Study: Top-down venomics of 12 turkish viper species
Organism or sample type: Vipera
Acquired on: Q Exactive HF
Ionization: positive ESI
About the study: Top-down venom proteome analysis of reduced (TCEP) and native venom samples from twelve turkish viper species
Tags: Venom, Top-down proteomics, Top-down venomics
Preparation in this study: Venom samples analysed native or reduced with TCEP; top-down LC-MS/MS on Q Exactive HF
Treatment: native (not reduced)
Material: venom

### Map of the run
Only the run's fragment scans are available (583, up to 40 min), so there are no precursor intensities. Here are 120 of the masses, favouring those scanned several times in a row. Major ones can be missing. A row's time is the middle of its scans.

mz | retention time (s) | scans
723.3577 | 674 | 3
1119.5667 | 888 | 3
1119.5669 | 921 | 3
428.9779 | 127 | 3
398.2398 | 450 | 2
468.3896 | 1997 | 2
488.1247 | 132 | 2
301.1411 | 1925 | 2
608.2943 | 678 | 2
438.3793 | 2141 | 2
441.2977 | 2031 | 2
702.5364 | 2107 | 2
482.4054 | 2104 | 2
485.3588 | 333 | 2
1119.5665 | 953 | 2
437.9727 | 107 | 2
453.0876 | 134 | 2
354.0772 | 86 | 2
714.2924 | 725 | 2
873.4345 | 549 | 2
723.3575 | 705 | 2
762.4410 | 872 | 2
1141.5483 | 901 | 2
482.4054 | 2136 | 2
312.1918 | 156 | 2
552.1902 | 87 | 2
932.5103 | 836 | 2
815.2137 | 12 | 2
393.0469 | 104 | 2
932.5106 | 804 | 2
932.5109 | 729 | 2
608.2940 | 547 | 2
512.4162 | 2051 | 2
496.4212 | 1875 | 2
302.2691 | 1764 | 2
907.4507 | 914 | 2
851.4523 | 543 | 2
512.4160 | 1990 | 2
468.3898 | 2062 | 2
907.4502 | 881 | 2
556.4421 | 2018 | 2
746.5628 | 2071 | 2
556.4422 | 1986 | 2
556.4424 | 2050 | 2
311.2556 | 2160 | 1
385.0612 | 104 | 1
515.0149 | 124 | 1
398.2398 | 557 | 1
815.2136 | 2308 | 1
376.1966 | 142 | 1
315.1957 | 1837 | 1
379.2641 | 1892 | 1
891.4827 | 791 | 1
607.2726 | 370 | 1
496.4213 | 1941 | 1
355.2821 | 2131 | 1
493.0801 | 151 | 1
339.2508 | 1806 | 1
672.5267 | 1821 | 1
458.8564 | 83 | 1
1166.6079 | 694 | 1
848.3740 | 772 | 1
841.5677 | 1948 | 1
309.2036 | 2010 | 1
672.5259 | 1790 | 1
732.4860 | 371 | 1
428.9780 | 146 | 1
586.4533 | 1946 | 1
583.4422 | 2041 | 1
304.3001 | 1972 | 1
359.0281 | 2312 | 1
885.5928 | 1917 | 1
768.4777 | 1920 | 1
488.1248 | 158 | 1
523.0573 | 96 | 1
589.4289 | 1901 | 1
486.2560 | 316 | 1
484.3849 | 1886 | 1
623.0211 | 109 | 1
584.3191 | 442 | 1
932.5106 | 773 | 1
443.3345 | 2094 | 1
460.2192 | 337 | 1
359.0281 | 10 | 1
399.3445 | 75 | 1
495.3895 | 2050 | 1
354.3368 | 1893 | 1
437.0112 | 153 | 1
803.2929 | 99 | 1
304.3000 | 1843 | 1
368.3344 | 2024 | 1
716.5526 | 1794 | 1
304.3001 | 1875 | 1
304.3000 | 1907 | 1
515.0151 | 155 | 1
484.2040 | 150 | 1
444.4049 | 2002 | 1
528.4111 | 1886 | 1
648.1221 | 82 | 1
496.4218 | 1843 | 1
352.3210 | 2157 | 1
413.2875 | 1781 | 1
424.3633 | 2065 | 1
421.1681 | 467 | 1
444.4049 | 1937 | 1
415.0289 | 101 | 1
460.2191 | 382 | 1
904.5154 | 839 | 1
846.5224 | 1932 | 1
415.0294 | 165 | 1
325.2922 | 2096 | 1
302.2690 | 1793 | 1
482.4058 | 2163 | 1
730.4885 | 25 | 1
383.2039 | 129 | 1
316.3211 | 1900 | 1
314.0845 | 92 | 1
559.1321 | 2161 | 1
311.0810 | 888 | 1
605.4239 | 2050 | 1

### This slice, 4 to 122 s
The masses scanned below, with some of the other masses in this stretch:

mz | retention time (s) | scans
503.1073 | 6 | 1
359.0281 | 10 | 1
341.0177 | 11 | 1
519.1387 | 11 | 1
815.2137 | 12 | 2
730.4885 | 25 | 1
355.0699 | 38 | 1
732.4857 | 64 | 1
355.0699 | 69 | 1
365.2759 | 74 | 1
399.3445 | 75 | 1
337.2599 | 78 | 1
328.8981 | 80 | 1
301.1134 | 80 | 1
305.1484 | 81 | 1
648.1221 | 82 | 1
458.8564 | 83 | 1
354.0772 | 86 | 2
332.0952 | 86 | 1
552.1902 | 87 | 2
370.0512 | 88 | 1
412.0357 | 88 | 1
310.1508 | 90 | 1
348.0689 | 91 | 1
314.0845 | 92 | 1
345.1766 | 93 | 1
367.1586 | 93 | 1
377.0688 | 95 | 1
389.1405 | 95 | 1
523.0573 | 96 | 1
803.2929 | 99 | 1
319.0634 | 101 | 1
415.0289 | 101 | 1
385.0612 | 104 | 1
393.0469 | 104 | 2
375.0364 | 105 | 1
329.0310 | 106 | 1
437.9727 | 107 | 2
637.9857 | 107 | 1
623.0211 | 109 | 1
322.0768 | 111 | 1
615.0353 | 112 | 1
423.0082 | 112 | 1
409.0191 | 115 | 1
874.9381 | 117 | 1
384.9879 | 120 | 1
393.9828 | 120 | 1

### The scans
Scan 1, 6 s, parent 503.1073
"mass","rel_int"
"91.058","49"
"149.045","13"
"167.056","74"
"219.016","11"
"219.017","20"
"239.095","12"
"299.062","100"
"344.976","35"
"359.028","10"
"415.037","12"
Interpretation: Likely siloxane background ion.

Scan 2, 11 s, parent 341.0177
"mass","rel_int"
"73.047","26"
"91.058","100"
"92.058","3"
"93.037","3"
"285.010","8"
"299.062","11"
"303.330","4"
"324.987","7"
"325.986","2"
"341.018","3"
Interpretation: Ranked ion formulas (unconfirmed): C14H14ClN2O2S2+ 0.74. Top candidate: [M+H]+ of C14H13ClN2O2S2.

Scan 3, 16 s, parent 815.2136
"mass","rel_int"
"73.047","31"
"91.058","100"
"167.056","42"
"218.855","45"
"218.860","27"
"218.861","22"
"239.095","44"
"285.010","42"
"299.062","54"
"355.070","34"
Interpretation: Likely siloxane background ion.

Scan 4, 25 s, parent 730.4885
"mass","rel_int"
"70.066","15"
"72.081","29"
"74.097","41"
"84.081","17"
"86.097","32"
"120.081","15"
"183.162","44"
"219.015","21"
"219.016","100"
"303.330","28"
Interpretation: Ranked ion formulas (unconfirmed): C42H68NO9+ 0.66. Top candidate: [M+H]+ of C42H67NO9. Assuming C42H68NO9+: fragment formulas: 219.015 C7H7O8+, 120.081 C8H10N+, 86.097 C5H12N+, 84.081 C5H10N+, 74.097 C4H12N+, 72.081 C4H10N+, 70.066 C4H8N+.

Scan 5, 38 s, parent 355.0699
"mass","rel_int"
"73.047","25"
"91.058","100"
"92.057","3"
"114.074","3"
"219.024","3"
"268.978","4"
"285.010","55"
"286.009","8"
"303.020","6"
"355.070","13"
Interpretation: Likely siloxane background ion.

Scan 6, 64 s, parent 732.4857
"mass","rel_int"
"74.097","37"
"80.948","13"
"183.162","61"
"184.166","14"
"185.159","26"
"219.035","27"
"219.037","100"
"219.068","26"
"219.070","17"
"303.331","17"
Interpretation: Small ions: 74.097 C4H12N+.

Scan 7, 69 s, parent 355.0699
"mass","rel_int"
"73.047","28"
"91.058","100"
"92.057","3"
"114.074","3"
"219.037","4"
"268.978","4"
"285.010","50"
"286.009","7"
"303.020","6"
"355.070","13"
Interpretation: Likely siloxane background ion.

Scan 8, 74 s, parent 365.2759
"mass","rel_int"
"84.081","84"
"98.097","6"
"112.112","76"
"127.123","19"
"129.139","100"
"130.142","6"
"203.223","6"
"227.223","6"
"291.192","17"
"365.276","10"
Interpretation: C16H37N4O5+; most likely C16H36N4O5 as [M+H]+. No structure assigned.
Peak formulas, by exact mass: 365.276 precursor; 291.192 C13H27N2O5+ loss of C3H10N2; 227.223 C12H27N4+; 203.223 C10H27N4+; 129.139 C7H17N2+; 127.123 C7H15N2+; 112.112 C7H14N+; 98.097 C6H12N+; 84.081 C5H10N+

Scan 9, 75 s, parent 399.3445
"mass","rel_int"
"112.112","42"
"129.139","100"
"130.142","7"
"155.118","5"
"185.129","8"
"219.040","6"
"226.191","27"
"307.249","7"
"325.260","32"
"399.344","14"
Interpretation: Small ions: 155.118 C8H15N2O+, 129.139 C7H17N2+, 112.112 C7H14N+.

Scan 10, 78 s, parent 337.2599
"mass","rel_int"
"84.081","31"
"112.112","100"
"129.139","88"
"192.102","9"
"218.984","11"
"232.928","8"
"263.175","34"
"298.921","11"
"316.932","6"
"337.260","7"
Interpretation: C18H33N4O2+; most likely C18H32N4O2 as [M+H]+. No structure assigned.
Structure candidates for C18H32N4O2 [M+H]+, most likely first: NCCCNCCCCNCCCNC(=O)Cc1ccc(O)cc1: 0.21; NCCCNCCCCNCCCNC(=O)Cc1ccccc1O: 0.11; NCCCNCCCCNCCCNC(=O)Cc1cccc(O)c1: 0.07; not listed: 0.61
Peak formulas, by exact mass: 337.260 precursor; 263.175 C15H23N2O2+ loss of C3H10N2; 192.102 C11H14NO2+; 129.139 C7H17N2+; 112.112 C7H14N+; 84.081 C5H10N+

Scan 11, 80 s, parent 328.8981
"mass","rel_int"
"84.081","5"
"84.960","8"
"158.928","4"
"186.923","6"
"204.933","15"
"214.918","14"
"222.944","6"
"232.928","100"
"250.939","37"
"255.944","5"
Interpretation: Likely inorganic or metal-containing ion.

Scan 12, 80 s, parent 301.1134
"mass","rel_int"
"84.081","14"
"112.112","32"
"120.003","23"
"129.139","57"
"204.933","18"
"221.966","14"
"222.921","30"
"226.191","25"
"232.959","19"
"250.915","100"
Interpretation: Small ions: 84.081 C5H10N+.

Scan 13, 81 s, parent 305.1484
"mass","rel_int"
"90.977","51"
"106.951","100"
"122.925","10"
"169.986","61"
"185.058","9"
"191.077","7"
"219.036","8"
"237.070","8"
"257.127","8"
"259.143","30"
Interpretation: Losses from the precursor: CH2O2 to 259.143.

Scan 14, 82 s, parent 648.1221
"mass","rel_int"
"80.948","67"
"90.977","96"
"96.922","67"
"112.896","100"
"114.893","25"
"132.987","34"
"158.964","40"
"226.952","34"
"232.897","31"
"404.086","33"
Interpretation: Likely inorganic or metal-containing ion.

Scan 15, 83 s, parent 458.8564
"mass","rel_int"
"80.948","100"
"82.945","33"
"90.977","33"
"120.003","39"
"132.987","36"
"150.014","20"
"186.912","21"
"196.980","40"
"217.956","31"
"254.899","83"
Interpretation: Likely inorganic or metal-containing ion.

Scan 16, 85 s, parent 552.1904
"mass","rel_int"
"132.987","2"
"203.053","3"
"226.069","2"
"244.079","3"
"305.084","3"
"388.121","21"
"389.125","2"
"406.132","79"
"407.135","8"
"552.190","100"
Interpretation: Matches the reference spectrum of Glycan H-Trisaccharide. Formula C20H35NO15, ion [M+Na]+, structure CC(=O)NC1C(O)OC(CO)C(OC2OC(CO)C(O)C(O)C2OC2OC(C)C(O)C(O)C2O)C1O. The spectrum does not separate it from Glycan Le-X Trisaccharide (CC(=O)NC1C(O)OC(CO)C(OC2OC(CO)C(O)C(O)C2O)C1OC1OC(C)C(O)C(O)C1O). Belongs to Organooxygen compounds.
Peak formulas, by exact mass: 552.190 precursor; 406.132 C14H25NNaO11+; 388.121 C14H23NNaO10+; 305.084 C10H18NaO9+; 244.079 C8H15NNaO6+; 226.069 C8H13NNaO5+; 203.053 C6H12NaO6+

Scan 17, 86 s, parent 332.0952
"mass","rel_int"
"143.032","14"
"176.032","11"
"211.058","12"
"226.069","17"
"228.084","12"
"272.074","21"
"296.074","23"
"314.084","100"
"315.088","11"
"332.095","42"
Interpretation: Level 2: N-acetylneuraminate | C11H19NO9 | [M+Na]+ | C1(O)CC(O)(C(=O)O)OC(C(O)C(O)CO)C1N=C(C)O. Belongs to Organic oxygen compounds / Organooxygen compounds.
Peak formulas, by exact mass: 332.095 precursor; 314.084 C11H17NNaO8+ loss of H2O; 272.074 C9H15NNaO7+ loss of C2H4O2; 228.084 C8H15NNaO5+; 226.069 C8H13NNaO5+; 211.058 C8H12NaO5+; 143.032 C4H8NaO4+

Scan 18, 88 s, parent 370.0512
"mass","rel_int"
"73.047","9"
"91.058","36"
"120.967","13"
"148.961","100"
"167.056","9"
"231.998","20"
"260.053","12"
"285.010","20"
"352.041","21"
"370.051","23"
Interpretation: The ion is C11H18KNNaO9+. This ion alone may not settle the call. Some main peaks are unassigned, so the spectrum may be mixed.

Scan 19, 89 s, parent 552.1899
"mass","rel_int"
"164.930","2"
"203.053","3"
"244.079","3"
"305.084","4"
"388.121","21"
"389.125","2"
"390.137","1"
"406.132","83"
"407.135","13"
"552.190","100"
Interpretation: [M+Na]+, C20H35NO15, CC(=O)NC1C(O)OC(CO)C(OC2OC(CO)C(O)C(O)C2OC2OC(C)C(O)C(O)C2O)C1O, Glycan H-Trisaccharide [level 2] Could also be Glycan Le-X Trisaccharide (CC(=O)NC1C(O)OC(CO)C(OC2OC(CO)C(O)C(O)C2O)C1OC1OC(C)C(O)C(O)C1O).
Peak formulas, by exact mass: 552.190 precursor; 406.132 C14H25NNaO11+; 388.121 C14H23NNaO10+; 305.084 C10H18NaO9+; 244.079 C8H15NNaO6+; 203.053 C6H12NaO6+

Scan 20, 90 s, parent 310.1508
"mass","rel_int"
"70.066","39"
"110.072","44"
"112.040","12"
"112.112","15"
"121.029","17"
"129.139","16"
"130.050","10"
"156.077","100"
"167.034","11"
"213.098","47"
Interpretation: C13H20N5O4+; most likely C13H19N5O4 as [M+H]+. No structure assigned.
Structure candidates for C13H19N5O4 [M+H]+, most likely first: O=C(CNC(=O)C1CCCN1)NC(Cc1cnc[nH]1)C(=O)O: 0.38; NCC(=O)N1CCCC1C(=O)NC(Cc1cnc[nH]1)C(=O)O: 0.11; NC(Cc1cnc[nH]1)C(=O)NCC(=O)N1CCCC1C(=O)O: 0.04; not listed: 0.47
Peak formulas, by exact mass: 213.098 C8H13N4O3+ loss of C5H7NO; 167.034 C8H7O4+; 156.077 C6H10N3O2+; 130.050 C5H8NO3+; 129.139 C7H17N2+; 121.029 C7H5O2+; 112.112 C7H14N+; 112.040 C5H6NO2+; 110.072 C5H8N3+; 70.066 C4H8N+

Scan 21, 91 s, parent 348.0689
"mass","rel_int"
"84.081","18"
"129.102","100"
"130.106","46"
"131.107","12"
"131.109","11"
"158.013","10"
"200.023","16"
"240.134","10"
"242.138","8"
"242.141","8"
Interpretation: Comes out with scan 17, and the two masses fit one molecule, C11H19NO9, as [M+Na]+ there and [M+K]+ here. Going by this scan only: Small ions: 129.102 C6H13N2O+, 84.081 C5H10N+.

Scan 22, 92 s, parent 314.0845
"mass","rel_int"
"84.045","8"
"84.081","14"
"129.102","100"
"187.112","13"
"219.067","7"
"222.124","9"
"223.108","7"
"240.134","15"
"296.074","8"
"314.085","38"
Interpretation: The ion is C11H17NNaO8+. A better scan would help confirm this. Some main peaks are unassigned, so the spectrum may be mixed.

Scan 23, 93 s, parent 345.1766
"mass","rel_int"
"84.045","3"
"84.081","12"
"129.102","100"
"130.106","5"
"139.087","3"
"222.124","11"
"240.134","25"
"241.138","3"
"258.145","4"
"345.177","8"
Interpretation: C14H25N4O6+; most likely C14H24N4O6 as [M+H]+. No structure assigned. Class: Polypeptides.
Structure candidates, most likely first: NCCCCC(NC(=O)C1CCC(=O)N1)C(=O)NC(CO)C(=O)O as [M+H]+: 0.45; Glu-Lys-Ser, NCCCCC(NC(=O)C(N)CCC(=O)O)C(=O)NC(CO)C(=O)O as [M+H-H2O]+: 0.24; not listed: 0.31
Peak formulas, by exact mass: 345.177 precursor; 258.145 C11H20N3O4+ loss of C3H5NO2; 240.134 C11H18N3O3+; 222.124 C11H16N3O2+; 129.102 C6H13N2O+; 84.081 C5H10N+

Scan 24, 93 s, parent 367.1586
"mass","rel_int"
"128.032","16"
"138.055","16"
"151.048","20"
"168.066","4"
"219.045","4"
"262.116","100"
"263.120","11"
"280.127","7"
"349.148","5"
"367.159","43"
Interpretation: Appears at about the same time as scan 23, and together they fit one molecule, C14H24N4O6, as [M+H]+ there and [M+Na]+ here. The ion is then C14H24N4NaO6+.
Structure candidates for C14H24N4O6 [M+Na]+, most likely first: NCCCCC(NC(=O)C1CCC(=O)N1)C(=O)NC(CO)C(=O)O: 0.44; not listed: 0.56
Peak formulas, by exact mass: 367.159 precursor; 349.148 C14H22N4NaO5+ loss of H2O; 280.127 C11H19N3NaO4+ loss of C3H5NO2; 262.116 C11H17N3NaO3+; 151.048 C5H8N2NaO2+; 138.055 C7H8NO2+; 128.032 C3H7NNaO3+

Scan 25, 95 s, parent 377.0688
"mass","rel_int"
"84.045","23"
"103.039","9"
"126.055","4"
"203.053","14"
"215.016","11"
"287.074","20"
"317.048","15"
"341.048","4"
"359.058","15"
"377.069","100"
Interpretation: C12H18NaO12+; most likely C12H18O12 as [M+Na]+. No structure assigned.
Structure candidates for C12H18O12 [M+Na]+, most likely first: O=CC(O)C(O)C(O)C(O)COC(=O)CC(O)(CC(=O)O)C(=O)O: 0.17; O=C(O)CC(O)(CC(=O)OCC1OC(O)C(O)C(O)C1O)C(=O)O (in silico): 0.06; not listed: 0.77
Peak formulas, by exact mass: 377.069 precursor; 359.058 C12H16NaO11+ loss of H2O; 317.048 C10H14NaO10+ loss of C2H4O2; 287.074 C10H16NaO8+ loss of C2H2O4; 215.016 C6H8NaO7+; 203.053 C6H12NaO6+; 103.039 C4H7O3+

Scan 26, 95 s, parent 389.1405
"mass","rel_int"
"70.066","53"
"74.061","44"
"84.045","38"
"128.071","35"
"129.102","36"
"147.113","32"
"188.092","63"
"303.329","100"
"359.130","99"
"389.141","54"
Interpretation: Elutes with scan 23, and together they fit one molecule, C14H24N4O6, as [M+H]+ there and [M+2Na-H]+ here. Without that clue: Losses from the precursor: CH2O to 359.130. Small ions: 147.113 C6H15N2O2+, 129.102 C6H13N2O+, 128.071 C6H10NO2+, 84.045 C4H6NO+, 74.061 C3H8NO+, 70.066 C4H8N+.

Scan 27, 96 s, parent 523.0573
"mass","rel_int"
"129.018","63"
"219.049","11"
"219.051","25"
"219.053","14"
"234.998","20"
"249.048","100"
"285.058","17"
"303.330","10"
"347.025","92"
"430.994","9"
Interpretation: Losses from the precursor: C6H8O6 to 347.025. Small ions: 129.018 C5H5O4+.

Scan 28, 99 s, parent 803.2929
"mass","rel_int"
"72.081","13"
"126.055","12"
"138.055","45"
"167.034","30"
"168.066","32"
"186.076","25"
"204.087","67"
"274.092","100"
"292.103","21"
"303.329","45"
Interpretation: C31H51N2O22+; most likely C31H52N2O23 as [M+H-H2O]+. No structure assigned.
Structure candidates for C31H52N2O23 [M+H-H2O]+, most likely first: Glycan 3'-Sialyl Lewis X, CC(=O)NC1C(O)CC(OC2C(O)C(CO)OC(OC3C(CO)OC(O)C(NC(C)=O)C3OC3OC(C)C(O)C(O)C3O)C2O)(C(=O)O)OC1C(O)C(O)CO: 0.11; CA19-9, CC(=O)NC(C=O)C(OC1OC(CO)C(O)C(OC2(C(=O)O)CC(O)C(NC(C)=O)C(C(O)C(O)CO)O2)C1O)C(OC1OC(C)C(O)C(O)C1O)C(O)CO: 0.07; not listed: 0.82
Peak formulas, by exact mass: 292.103 C11H18NO8+; 274.092 C11H16NO7+; 204.087 C8H14NO5+; 186.076 C8H12NO4+; 168.066 C8H10NO3+; 167.034 C8H7O4+; 138.055 C7H8NO2+; 126.055 C6H8NO2+; 72.081 C4H10N+

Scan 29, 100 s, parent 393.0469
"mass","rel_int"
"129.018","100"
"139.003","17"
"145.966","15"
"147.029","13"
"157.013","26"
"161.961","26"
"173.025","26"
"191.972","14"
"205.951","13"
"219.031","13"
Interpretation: Likely inorganic or metal-containing ion.

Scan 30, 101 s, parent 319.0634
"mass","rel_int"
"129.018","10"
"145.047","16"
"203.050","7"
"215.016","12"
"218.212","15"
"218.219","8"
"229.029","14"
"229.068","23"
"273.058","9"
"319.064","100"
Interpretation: Best ion formula, uncertain: C10H16NaO10+.

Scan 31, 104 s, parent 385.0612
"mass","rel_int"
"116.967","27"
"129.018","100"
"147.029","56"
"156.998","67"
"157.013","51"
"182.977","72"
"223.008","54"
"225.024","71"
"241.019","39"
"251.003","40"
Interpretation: Best ion formula, uncertain: C12H17O14+.
Structure candidates for C12H16O14 [M+H]+, most likely first: O=C(O)CC(O)(CC(=O)OC(C(=O)O)C(O)C(O)C(O)C(=O)O)C(=O)O: 0.10; not listed: 0.90
Peak formulas, by exact mass: 251.003 C7H7O10+; 241.019 C6H9O10+; 225.024 C6H9O9+; 223.008 C6H7O9+; 157.013 C6H5O5+; 147.029 C5H7O5+; 129.018 C5H5O4+

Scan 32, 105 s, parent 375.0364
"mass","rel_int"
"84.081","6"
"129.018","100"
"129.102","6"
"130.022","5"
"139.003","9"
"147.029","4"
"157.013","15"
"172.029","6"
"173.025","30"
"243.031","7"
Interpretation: Ranked ion formulas (unconfirmed): C13H10F3N4O4S+ 0.10. Small ions: 129.102 C6H13N2O+, 129.018 C5H5O4+, 84.081 C5H10N+.

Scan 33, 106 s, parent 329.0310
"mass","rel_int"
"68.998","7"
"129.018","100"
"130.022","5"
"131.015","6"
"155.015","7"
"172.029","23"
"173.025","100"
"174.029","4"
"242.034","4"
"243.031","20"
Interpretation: Losses from the precursor: C3H2O3 to 243.031. Small ions: 129.018 C5H5O4+.

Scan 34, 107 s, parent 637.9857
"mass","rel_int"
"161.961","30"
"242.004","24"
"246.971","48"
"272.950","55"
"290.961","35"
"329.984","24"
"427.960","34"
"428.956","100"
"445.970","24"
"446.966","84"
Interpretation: Likely inorganic or metal-containing ion.

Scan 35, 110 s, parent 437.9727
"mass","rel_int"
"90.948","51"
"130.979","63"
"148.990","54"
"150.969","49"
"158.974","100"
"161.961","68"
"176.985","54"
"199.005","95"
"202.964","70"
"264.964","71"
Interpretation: Likely inorganic or metal-containing ion.

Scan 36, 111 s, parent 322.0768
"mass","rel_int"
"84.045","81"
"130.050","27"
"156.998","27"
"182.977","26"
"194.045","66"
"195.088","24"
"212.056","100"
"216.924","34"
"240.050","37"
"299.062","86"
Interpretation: C11H16NO10+; most likely C11H15NO10 as [M+H]+. No structure assigned.
Structure candidates for C11H15NO10 [M+H]+, most likely first: O=C(O)CCC(NC(=O)CC(O)(CC(=O)O)C(=O)O)C(=O)O: 0.07; O=C(O)CCC(NC(=O)C(O)(CC(=O)O)CC(=O)O)C(=O)O: 0.07; NC(CCC(=O)O)C(=O)OC(CC(=O)O)(CC(=O)O)C(=O)O: 0.04; NC(CCC(=O)OC(CC(=O)O)(CC(=O)O)C(=O)O)C(=O)O: 0.03; not listed: 0.79
Peak formulas, by exact mass: 240.050 C10H10NO6+; 212.056 C9H10NO5+; 194.045 C9H8NO4+; 130.050 C5H8NO3+; 84.045 C4H6NO+

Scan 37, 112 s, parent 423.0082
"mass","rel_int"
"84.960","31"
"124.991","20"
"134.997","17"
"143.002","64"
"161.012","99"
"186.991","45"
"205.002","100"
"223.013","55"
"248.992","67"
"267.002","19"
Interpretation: Likely metal adduct ion.

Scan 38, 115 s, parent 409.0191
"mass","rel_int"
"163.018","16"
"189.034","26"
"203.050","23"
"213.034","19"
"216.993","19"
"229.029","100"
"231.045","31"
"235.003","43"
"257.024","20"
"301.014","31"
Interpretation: Likely metal adduct ion. A better scan would help confirm this.

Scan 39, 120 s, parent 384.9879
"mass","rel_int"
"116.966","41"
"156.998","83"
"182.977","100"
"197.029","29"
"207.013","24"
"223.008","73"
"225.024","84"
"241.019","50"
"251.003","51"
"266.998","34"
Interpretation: No confident match or formula.

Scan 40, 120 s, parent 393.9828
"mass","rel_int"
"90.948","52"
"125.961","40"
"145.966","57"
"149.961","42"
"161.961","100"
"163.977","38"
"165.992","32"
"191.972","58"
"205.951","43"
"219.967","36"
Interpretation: Likely inorganic or metal-containing ion.

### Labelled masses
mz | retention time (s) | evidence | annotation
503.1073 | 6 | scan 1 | probably a siloxane background ion
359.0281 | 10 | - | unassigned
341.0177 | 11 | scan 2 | unassigned
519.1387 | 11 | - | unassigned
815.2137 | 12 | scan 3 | probably a siloxane background ion
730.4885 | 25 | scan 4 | unassigned
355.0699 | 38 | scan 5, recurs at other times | probably a siloxane background ion (perhaps background, or a peak's tail)
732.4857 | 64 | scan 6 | unassigned
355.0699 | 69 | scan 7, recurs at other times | probably a siloxane background ion (perhaps background, or a peak's tail)
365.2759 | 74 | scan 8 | probably C16H36N4O5 [M+H]+
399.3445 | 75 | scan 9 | unassigned
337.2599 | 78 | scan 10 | probably C18H32N4O2 [M+H]+
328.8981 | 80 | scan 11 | probably an inorganic or metal-containing ion
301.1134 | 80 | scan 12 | unassigned
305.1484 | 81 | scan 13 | unassigned
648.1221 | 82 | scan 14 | probably an inorganic or metal-containing ion
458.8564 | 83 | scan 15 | probably an inorganic or metal-containing ion
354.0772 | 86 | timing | probably [M+2Na-H]+ of the molecule that gives 332.0952 (putatively N-acetylneuraminate)
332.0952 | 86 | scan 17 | putatively N-acetylneuraminate, C11H19NO9 [M+Na]+
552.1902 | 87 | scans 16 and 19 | putatively Glycan H-Trisaccharide or an isomer, C20H35NO15 [M+Na]+
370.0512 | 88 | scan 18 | probably C11H18KNNaO9+ (the spectrum may be mixed)
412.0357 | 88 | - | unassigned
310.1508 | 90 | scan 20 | probably C13H19N5O4 [M+H]+
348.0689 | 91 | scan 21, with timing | probably [M+K]+ of the molecule that gives 332.0952 (putatively N-acetylneuraminate)
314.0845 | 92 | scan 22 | probably C11H17NNaO8+ (the spectrum may be mixed)
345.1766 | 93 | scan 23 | probably C14H24N4O6 [M+H]+
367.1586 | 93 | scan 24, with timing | probably [M+Na]+ of the molecule that gives 345.1766 (C14H24N4O6)
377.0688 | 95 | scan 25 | probably C12H18O12 [M+Na]+
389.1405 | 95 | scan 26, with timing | probably [M+2Na-H]+ of the molecule that gives 345.1766 (C14H24N4O6)
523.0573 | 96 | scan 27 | unassigned
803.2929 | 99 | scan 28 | probably C31H52N2O23 [M+H-H2O]+
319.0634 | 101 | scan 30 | tentatively C10H16NaO10+
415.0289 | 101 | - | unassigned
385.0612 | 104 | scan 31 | tentatively C12H17O14+
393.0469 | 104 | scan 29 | probably an inorganic or metal-containing ion
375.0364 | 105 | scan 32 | unassigned
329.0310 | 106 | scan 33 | unassigned
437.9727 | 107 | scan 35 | probably an inorganic or metal-containing ion
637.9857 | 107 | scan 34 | probably an inorganic or metal-containing ion
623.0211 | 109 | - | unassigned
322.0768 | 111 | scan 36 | probably C11H15NO10 [M+H]+
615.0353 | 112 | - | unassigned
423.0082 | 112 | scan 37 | probably a metal adduct ion
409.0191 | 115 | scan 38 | probably a metal adduct ion
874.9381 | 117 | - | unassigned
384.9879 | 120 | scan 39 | unassigned
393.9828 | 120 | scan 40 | probably an inorganic or metal-containing ion

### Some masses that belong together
- At 86 s, 3 masses probably come from one molecule, putatively N-acetylneuraminate (C11H19NO9): 332.0952 [M+Na]+, 348.0689 [M+K]+ and 354.0772 [M+2Na-H]+.
- At 93 s, 3 masses probably come from one molecule, C14H24N4O6: 345.1766 [M+H]+, 367.1586 [M+Na]+ and 389.1405 [M+2Na-H]+.